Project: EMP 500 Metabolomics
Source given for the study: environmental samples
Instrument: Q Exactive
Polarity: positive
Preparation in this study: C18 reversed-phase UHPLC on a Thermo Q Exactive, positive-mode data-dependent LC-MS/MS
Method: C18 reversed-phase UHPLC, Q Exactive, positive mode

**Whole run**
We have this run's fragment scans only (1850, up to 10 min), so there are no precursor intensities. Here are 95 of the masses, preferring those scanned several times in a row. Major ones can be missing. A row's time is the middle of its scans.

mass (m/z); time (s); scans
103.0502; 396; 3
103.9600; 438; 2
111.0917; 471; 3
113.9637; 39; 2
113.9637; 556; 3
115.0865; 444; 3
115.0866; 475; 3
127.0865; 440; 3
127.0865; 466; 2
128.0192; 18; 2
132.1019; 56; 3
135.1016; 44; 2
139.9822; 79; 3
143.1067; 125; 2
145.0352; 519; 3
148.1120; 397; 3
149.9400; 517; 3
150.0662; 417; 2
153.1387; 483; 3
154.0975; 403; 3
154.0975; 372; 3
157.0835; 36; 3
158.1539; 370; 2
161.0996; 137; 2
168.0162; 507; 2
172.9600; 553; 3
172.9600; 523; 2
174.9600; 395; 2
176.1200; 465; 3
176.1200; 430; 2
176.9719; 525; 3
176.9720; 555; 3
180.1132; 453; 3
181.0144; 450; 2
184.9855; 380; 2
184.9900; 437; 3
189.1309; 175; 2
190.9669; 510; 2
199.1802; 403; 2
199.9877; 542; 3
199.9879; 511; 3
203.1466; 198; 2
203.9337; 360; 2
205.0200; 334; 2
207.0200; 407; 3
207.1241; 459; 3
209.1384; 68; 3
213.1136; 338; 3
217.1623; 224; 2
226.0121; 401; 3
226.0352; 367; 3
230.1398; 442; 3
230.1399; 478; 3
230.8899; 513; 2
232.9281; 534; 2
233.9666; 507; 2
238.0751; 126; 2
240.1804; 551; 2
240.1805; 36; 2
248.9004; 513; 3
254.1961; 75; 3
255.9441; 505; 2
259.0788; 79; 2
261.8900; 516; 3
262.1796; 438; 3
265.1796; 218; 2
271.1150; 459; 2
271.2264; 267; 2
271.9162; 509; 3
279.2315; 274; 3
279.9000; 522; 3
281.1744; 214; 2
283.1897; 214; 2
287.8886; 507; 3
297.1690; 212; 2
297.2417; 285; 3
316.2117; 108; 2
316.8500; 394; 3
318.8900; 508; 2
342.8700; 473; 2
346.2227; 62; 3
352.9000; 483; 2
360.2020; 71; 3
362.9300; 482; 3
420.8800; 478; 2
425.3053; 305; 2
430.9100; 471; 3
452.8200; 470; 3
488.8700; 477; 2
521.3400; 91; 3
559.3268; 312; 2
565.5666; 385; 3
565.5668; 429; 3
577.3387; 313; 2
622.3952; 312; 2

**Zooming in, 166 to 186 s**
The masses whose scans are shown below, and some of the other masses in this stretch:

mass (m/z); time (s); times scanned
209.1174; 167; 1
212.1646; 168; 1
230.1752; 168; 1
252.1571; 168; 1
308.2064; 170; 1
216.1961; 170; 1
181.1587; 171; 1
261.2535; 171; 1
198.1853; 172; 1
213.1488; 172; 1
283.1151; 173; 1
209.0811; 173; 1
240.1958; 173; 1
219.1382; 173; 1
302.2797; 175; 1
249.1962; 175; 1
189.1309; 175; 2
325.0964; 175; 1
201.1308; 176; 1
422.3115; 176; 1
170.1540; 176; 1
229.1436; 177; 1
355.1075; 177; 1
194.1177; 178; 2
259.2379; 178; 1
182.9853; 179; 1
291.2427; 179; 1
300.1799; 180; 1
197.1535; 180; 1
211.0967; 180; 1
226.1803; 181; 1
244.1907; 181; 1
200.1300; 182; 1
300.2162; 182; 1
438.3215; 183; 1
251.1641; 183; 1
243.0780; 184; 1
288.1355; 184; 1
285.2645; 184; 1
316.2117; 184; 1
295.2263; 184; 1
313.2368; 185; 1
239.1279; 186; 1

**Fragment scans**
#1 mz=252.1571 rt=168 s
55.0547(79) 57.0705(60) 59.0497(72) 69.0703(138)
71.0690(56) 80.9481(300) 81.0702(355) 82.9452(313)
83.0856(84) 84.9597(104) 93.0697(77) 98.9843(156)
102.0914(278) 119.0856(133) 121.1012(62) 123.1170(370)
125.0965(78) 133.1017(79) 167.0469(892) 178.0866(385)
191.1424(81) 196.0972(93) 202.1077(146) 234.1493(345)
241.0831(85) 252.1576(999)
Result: The ion is C12H23NNaO3+. Another ion of the same compound would help confirm this.

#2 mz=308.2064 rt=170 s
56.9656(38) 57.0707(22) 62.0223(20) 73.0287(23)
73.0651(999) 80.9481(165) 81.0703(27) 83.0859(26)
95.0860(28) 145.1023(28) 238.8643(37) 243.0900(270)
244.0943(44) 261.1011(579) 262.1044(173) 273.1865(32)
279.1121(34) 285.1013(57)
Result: Tentative composition C14H30NO6+.

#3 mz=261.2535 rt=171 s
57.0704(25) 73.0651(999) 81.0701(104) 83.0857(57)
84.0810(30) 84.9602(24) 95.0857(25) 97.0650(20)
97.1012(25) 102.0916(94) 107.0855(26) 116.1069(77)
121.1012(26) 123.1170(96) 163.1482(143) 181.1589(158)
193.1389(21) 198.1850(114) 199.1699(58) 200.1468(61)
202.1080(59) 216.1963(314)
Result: Losses from the precursor: C2H7N to 216.1963. Small ions: 102.0916 C5H12NO+, 83.0857 C6H11+, 73.0651 C4H9O+. Tentative formulas, best first: C14H33N2O2+ 0.20. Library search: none.

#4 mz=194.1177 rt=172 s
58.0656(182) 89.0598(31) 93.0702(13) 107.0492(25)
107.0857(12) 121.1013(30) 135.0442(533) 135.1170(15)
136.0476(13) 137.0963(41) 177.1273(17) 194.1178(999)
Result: The ion is C11H16NO2+. Confidence 1.00.
Assigned peaks:
  m/z 194.1178 C11H16NO2+ precursor
  m/z 137.0963 C9H13O+ (loss of C2H3NO)
  m/z 135.0442 C8H7O2+ (loss of C3H9N)
  m/z 121.1013 C9H13+ (loss of C2H3NO2)
  m/z 107.0492 C7H7O+ (loss of C4H9NO)
  m/z 58.0656 C3H8N+

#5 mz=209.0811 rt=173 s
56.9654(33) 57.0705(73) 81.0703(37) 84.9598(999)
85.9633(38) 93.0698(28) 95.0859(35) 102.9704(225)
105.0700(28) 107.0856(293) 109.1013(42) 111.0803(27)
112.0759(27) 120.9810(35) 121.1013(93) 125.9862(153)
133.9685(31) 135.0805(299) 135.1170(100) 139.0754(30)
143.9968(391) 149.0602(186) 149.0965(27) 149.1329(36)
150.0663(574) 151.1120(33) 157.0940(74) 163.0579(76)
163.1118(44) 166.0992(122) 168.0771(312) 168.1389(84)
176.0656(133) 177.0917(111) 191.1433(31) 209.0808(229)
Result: Tentative composition C11H13O4+.

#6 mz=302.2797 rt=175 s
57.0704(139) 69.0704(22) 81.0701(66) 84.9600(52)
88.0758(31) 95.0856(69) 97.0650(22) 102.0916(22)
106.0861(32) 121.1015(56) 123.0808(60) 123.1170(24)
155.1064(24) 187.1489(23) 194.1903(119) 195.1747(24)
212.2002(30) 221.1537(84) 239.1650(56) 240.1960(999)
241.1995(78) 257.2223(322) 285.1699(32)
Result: Losses from the precursor: C2H7N to 257.2223. Small ions: 95.0856 C7H11+, 81.0701 C6H9+, 57.0704 C4H9+. No formula scored well. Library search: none.

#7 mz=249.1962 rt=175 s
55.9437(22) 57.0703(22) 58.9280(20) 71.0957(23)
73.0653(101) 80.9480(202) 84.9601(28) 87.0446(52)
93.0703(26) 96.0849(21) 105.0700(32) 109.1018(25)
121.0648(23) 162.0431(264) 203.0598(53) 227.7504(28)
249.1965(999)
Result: Small ions: 109.1018 C8H13+, 105.0700 C8H9+, 93.0703 C7H9+, 73.0653 C4H9O+, 57.0703 C4H9+. No formula scored well. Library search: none.

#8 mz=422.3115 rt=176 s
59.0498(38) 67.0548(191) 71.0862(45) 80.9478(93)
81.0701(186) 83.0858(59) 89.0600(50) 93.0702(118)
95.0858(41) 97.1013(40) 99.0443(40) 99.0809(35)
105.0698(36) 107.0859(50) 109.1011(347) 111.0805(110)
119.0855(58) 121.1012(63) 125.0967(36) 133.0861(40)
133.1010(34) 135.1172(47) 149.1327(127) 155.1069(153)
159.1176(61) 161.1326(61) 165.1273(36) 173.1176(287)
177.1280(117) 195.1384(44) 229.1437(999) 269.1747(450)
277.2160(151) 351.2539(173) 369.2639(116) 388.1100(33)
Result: Probably MG 18:1;O3, C21H40O7, as [M+NH4]+. Confidence 0.71.
Assigned peaks:
  m/z 369.2639 C21H37O5+ (loss of 2 H2O + NH3)
  m/z 351.2539 C21H35O4+
  m/z 277.2160 C18H29O2+
  m/z 229.1437 C12H21O4+
  m/z 195.1384 C12H19O2+
  m/z 177.1280 C12H17O+
  m/z 173.1176 C9H17O3+
  m/z 161.1326 C12H17+
  m/z 159.1176 C12H15+
  m/z 155.1069 C9H15O2+
  m/z 149.1327 C11H17+
  m/z 135.1172 C10H15+
  m/z 121.1012 C9H13+
  m/z 119.0855 C9H11+
  m/z 111.0805 C7H11O+
  m/z 109.1011 C8H13+
  m/z 107.0859 C8H11+
  m/z 95.0858 C7H11+
  m/z 93.0702 C7H9+
  m/z 89.0600 C4H9O2+
  m/z 83.0858 C6H11+
  m/z 81.0701 C6H9+
  m/z 71.0862 C5H11+
  m/z 67.0548 C5H7+

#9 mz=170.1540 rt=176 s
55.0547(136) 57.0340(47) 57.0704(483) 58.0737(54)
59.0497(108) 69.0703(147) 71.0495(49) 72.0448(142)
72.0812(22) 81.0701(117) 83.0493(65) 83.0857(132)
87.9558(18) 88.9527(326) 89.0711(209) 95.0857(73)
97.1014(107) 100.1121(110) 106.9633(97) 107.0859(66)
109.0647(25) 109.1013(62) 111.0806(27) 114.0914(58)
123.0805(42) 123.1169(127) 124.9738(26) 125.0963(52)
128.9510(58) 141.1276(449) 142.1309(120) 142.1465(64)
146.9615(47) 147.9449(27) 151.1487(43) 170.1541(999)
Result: C10H20NO+; most likely C10H19NO as [M+H]+. No structure assigned. Confidence 0.84.
Assigned peaks:
  m/z 170.1541 C10H20NO+ precursor
  m/z 141.1276 C9H17O+ (loss of CH3N)
  m/z 125.0963 C8H13O+ (loss of C2H7N)
  m/z 123.1169 C9H15+ (loss of CH5NO)
  m/z 114.0914 C6H12NO+ (loss of C4H8)
  m/z 111.0806 C7H11O+ (loss of C3H9N)
  m/z 109.1013 C8H13+ (loss of C2H7NO)
  m/z 107.0859 C8H11+
  m/z 100.1121 C6H14N+ (loss of C4H6O)
  m/z 97.1014 C7H13+ (loss of C3H7NO)
  m/z 95.0857 C7H11+ (loss of C3H9NO)
  m/z 83.0857 C6H11+ (loss of C4H9NO)
  m/z 83.0493 C5H7O+ (loss of C5H13N)
  m/z 81.0701 C6H9+ (loss of C4H11NO)
  m/z 72.0812 C4H10N+ (loss of C6H10O)
  m/z 72.0448 C3H6NO+ (loss of C7H14)
  m/z 71.0495 C4H7O+ (loss of C6H13N)
  m/z 69.0703 C5H9+
  m/z 59.0497 C3H7O+
  m/z 57.0704 C4H9+
  m/z 57.0340 C3H5O+
  m/z 55.0547 C4H7+

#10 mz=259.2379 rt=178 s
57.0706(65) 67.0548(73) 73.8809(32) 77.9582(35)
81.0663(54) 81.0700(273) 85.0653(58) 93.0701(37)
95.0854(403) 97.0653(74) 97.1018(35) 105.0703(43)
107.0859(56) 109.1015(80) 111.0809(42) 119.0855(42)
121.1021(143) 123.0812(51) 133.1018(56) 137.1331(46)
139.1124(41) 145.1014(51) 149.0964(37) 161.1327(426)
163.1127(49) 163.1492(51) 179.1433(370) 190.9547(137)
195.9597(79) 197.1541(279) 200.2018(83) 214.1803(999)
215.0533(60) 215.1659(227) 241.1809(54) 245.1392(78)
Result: C14H31N2O2+; most likely C14H30N2O2 as [M+H]+. No structure assigned. A better scan would help confirm this. Confidence 0.75.
Assigned peaks:
  m/z 214.1803 C12H24NO2+ (loss of C2H7N)
  m/z 200.2018 C12H26NO+ (loss of C2H5NO)
  m/z 163.1492 C12H19+
  m/z 139.1124 C9H15O+
  m/z 137.1331 C10H17+
  m/z 133.1018 C10H13+
  m/z 123.0812 C8H11O+
  m/z 121.1021 C9H13+
  m/z 119.0855 C9H11+
  m/z 111.0809 C7H11O+
  m/z 109.1015 C8H13+
  m/z 107.0859 C8H11+
  m/z 105.0703 C8H9+
  m/z 97.0653 C6H9O+
  m/z 95.0854 C7H11+
  m/z 85.0653 C5H9O+
  m/z 81.0700 C6H9+
  m/z 67.0548 C5H7+
  m/z 57.0706 C4H9+

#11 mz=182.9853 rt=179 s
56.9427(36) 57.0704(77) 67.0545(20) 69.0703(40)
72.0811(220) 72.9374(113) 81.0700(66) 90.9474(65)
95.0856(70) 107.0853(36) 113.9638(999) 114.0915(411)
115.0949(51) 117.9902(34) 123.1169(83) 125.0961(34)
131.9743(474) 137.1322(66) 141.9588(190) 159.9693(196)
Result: Likely iron adduct ion: FeC5H7N2O2+. Confidence 0.82.

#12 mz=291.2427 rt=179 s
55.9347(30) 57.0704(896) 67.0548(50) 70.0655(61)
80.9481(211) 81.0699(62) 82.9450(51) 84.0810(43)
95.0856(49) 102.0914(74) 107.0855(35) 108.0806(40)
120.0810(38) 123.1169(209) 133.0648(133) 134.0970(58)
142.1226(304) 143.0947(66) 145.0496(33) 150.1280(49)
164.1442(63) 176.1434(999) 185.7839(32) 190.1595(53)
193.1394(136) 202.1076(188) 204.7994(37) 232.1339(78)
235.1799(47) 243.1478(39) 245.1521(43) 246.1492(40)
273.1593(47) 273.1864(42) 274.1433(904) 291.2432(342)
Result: Tentative composition C18H31N2O+. Confidence 0.60.
Assigned peaks:
  m/z 291.2432 C18H31N2O+ precursor
  m/z 235.1799 C14H23N2O+ (loss of C4H8)
  m/z 190.1595 C13H20N+
  m/z 176.1434 C12H18N+
  m/z 164.1442 C11H18N+
  m/z 150.1280 C10H16N+
  m/z 142.1226 C8H16NO+
  m/z 134.0970 C9H12N+
  m/z 133.0648 C9H9O+
  m/z 123.1169 C9H15+
  m/z 102.0914 C5H12NO+
  m/z 95.0856 C7H11+
  m/z 84.0810 C5H10N+
  m/z 81.0699 C6H9+
  m/z 70.0655 C4H8N+
  m/z 67.0548 C5H7+
  m/z 57.0704 C4H9+

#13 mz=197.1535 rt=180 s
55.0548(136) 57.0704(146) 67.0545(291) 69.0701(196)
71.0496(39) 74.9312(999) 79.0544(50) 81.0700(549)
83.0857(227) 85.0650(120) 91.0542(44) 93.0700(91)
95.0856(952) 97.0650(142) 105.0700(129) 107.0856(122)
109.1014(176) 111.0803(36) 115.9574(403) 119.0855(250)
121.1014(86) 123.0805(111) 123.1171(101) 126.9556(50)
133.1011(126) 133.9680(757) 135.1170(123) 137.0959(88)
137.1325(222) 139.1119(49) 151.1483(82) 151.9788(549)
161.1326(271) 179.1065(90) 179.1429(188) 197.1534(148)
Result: The ion is C12H21O2+. Confidence 1.00.
Assigned peaks:
  m/z 197.1534 C12H21O2+ precursor
  m/z 179.1429 C12H19O+ (loss of H2O)
  m/z 161.1326 C12H17+ (loss of 2 H2O)
  m/z 151.1483 C11H19+ (loss of CH2O2)
  m/z 139.1119 C9H15O+ (loss of C3H6O)
  m/z 137.1325 C10H17+ (loss of C2H4O2)
  m/z 137.0959 C9H13O+ (loss of C3H8O)
  m/z 135.1170 C10H15+ (loss of C2H6O2)
  m/z 133.1011 C10H13+
  m/z 123.1171 C9H15+ (loss of C3H6O2)
  m/z 123.0805 C8H11O+ (loss of C4H10O)
  m/z 121.1014 C9H13+ (loss of C3H8O2)
  m/z 119.0855 C9H11+
  m/z 109.1014 C8H13+ (loss of C4H8O2)
  m/z 107.0856 C8H11+ (loss of C4H10O2)
  m/z 105.0700 C8H9+
  m/z 97.0650 C6H9O+
  m/z 95.0856 C7H11+
  m/z 93.0700 C7H9+
  m/z 91.0542 C7H7+
  m/z 85.0650 C5H9O+
  m/z 83.0857 C6H11+
  m/z 81.0700 C6H9+
  m/z 79.0544 C6H7+
  m/z 69.0701 C5H9+
  m/z 67.0545 C5H7+
  m/z 57.0704 C4H9+
  m/z 55.0548 C4H7+

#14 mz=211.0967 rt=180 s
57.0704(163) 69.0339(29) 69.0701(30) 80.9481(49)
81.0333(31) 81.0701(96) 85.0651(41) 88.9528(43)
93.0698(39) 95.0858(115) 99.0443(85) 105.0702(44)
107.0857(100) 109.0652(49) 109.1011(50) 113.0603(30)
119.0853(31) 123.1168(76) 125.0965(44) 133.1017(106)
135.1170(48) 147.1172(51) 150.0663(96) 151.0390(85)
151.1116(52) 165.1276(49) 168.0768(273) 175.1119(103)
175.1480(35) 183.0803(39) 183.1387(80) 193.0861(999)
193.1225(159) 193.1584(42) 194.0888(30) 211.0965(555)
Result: C11H15O4+; most likely C11H14O4 as [M+H]+. No structure assigned. Confidence 0.96.
Assigned peaks:
  m/z 211.0965 C11H15O4+ precursor
  m/z 193.0861 C11H13O3+ (loss of H2O)
  m/z 151.0390 C8H7O3+ (loss of C3H8O)
  m/z 133.1017 C10H13+ (loss of CH2O4)
  m/z 125.0965 C8H13O+ (loss of C3H2O3)
  m/z 123.1168 C9H15+ (loss of C2O4)
  m/z 109.1011 C8H13+
  m/z 109.0652 C7H9O+
  m/z 107.0857 C8H11+
  m/z 105.0702 C8H9+
  m/z 99.0443 C5H7O2+
  m/z 95.0858 C7H11+
  m/z 85.0651 C5H9O+
  m/z 81.0701 C6H9+
  m/z 57.0704 C4H9+

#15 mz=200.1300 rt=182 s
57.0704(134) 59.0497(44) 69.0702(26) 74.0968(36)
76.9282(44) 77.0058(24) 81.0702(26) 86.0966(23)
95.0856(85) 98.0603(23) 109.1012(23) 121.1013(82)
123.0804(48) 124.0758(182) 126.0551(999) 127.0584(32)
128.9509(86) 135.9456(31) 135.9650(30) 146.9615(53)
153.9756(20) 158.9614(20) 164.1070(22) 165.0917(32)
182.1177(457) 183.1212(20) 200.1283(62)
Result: C10H18NO3+; most likely C10H17NO3 as [M+H]+. No structure assigned. Confidence 0.78.
Assigned peaks:
  m/z 200.1283 C10H18NO3+ precursor
  m/z 182.1177 C10H16NO2+ (loss of H2O)
  m/z 126.0551 C6H8NO2+ (loss of C4H10O)
  m/z 124.0758 C7H10NO+ (loss of C3H8O2)
  m/z 123.0804 C8H11O+ (loss of C2H7NO2)
  m/z 121.1013 C9H13+ (loss of CH5NO3)
  m/z 95.0856 C7H11+
  m/z 59.0497 C3H7O+
  m/z 57.0704 C4H9+

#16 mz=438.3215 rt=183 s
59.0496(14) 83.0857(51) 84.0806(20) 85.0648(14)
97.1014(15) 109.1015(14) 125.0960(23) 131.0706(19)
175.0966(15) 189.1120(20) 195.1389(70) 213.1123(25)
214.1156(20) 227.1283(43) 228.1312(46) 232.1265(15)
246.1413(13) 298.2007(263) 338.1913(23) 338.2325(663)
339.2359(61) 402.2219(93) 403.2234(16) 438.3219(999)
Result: Tentative composition C25H44NO5+. A better scan would help confirm this. Confidence 0.79.
Assigned peaks:
  m/z 438.3219 C25H44NO5+ precursor
  m/z 338.2325 C19H32NO4+
  m/z 298.2007 C16H28NO4+
  m/z 227.1283 C12H19O4+
  m/z 195.1389 C12H19O2+
  m/z 83.0857 C6H11+

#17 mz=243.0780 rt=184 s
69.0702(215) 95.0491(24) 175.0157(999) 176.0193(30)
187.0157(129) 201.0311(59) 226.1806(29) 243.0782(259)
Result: C11H16O4P+; most likely C11H15O4P as [M+H]+. No structure assigned. Confidence 0.78. Likely class: Organic phosphoric acids and derivatives.
Possible structures for C11H15O4P [M+H]+ (probability):
  CC1(C)COP(=O)(Oc2ccccc2)OC1 0.49
  CC1(C)CCOP(=O)(Oc2ccccc2)O1 0.08
  CC1CC(C)OP(=O)(Oc2ccccc2)O1 0.03
  not listed 0.40
Assigned peaks:
  m/z 243.0782 C11H16O4P+ precursor
  m/z 201.0311 C8H10O4P+ (loss of C3H6)
  m/z 187.0157 C7H8O4P+ (loss of C4H8)
  m/z 175.0157 C6H8O4P+ (loss of C5H8)
  m/z 69.0702 C5H9+

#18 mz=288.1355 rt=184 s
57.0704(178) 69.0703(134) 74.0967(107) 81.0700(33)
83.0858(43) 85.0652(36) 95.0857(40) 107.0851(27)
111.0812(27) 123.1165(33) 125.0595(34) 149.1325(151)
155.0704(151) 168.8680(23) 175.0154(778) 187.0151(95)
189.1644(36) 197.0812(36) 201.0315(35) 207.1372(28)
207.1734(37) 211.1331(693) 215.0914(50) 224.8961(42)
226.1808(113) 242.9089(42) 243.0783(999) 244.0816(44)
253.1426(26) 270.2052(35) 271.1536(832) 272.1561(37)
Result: Losses from the precursor: C2H7N to 243.0783. Small ions: 149.1325 C11H17+, 74.0967 C4H12N+, 69.0703 C5H9+, 57.0704 C4H9+. No formula scored well. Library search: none.

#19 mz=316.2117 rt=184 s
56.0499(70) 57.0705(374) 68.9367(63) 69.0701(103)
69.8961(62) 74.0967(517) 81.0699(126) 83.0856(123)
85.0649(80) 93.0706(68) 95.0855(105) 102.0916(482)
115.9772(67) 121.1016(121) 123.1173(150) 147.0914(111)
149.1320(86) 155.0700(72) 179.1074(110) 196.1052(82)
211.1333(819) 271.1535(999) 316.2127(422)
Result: Tentative composition C16H30NO5+. Confidence 0.73.
Assigned peaks:
  m/z 316.2127 C16H30NO5+ precursor
  m/z 271.1535 C14H23O5+ (loss of C2H7N)
  m/z 211.1333 C12H19O3+
  m/z 155.0700 C8H11O3+
  m/z 149.1320 C11H17+
  m/z 123.1173 C9H15+
  m/z 121.1016 C9H13+
  m/z 102.0916 C5H12NO+
  m/z 95.0855 C7H11+
  m/z 93.0706 C7H9+
  m/z 85.0649 C5H9O+
  m/z 83.0856 C6H11+
  m/z 81.0699 C6H9+
  m/z 74.0967 C4H12N+
  m/z 69.0701 C5H9+
  m/z 57.0705 C4H9+
  m/z 56.0499 C3H6N+

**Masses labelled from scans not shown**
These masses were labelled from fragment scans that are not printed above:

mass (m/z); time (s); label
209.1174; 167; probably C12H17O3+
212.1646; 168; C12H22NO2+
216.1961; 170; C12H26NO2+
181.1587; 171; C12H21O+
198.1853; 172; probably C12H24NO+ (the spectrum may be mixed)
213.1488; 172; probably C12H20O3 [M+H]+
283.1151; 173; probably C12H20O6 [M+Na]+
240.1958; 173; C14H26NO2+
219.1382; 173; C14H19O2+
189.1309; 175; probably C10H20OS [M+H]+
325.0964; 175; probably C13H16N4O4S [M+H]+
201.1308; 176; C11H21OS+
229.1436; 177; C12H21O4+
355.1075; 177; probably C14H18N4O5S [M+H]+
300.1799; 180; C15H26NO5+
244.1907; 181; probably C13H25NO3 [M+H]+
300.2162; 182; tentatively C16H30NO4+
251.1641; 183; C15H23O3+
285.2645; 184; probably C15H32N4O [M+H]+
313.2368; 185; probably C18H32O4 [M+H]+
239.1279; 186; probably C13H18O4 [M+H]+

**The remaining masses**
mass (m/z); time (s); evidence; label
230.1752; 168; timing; probably [M+NH4]+ of the molecule that gives 213.1488 (C12H20O3)
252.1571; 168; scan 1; probably C12H23NNaO3+
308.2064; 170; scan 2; tentatively C14H30NO6+
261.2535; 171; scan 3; unknown
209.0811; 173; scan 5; tentatively C11H13O4+
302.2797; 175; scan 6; unknown
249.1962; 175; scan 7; unknown
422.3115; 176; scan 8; likely MG 18:1;O3, C21H40O7 [M+NH4]+
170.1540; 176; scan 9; probably C10H19NO [M+H]+
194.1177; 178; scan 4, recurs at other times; C11H16NO2+ (perhaps background, or a peak's tail)
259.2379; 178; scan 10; probably C14H30N2O2 [M+H]+
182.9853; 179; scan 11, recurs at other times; probably an iron adduct ion (perhaps background, or a peak's tail)
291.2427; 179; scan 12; tentatively C18H31N2O+
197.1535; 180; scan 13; C12H21O2+
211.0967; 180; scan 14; probably C11H14O4 [M+H]+
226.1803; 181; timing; probably [M+H-H2O]+ of the molecule that gives 244.1907 (C13H25NO3)
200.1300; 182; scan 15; probably C10H17NO3 [M+H]+
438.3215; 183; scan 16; tentatively C25H44NO5+
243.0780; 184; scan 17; probably C11H15O4P [M+H]+
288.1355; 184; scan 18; unknown
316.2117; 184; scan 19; tentatively C16H30NO5+
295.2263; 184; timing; probably [M+H-H2O]+ of the molecule that gives 313.2368 (C18H32O4)

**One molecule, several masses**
- At 172 s, 2 masses probably come from one molecule, C12H20O3: 213.1488 [M+H]+ and 230.1752 [M+NH4]+.
- At 181 s, 2 masses probably come from one molecule, C13H25NO3: 244.1907 [M+H]+ and 226.1803 [M+H-H2O]+.
- At 185 s, 2 masses probably come from one molecule, C18H32O4: 313.2368 [M+H]+ and 295.2263 [M+H-H2O]+.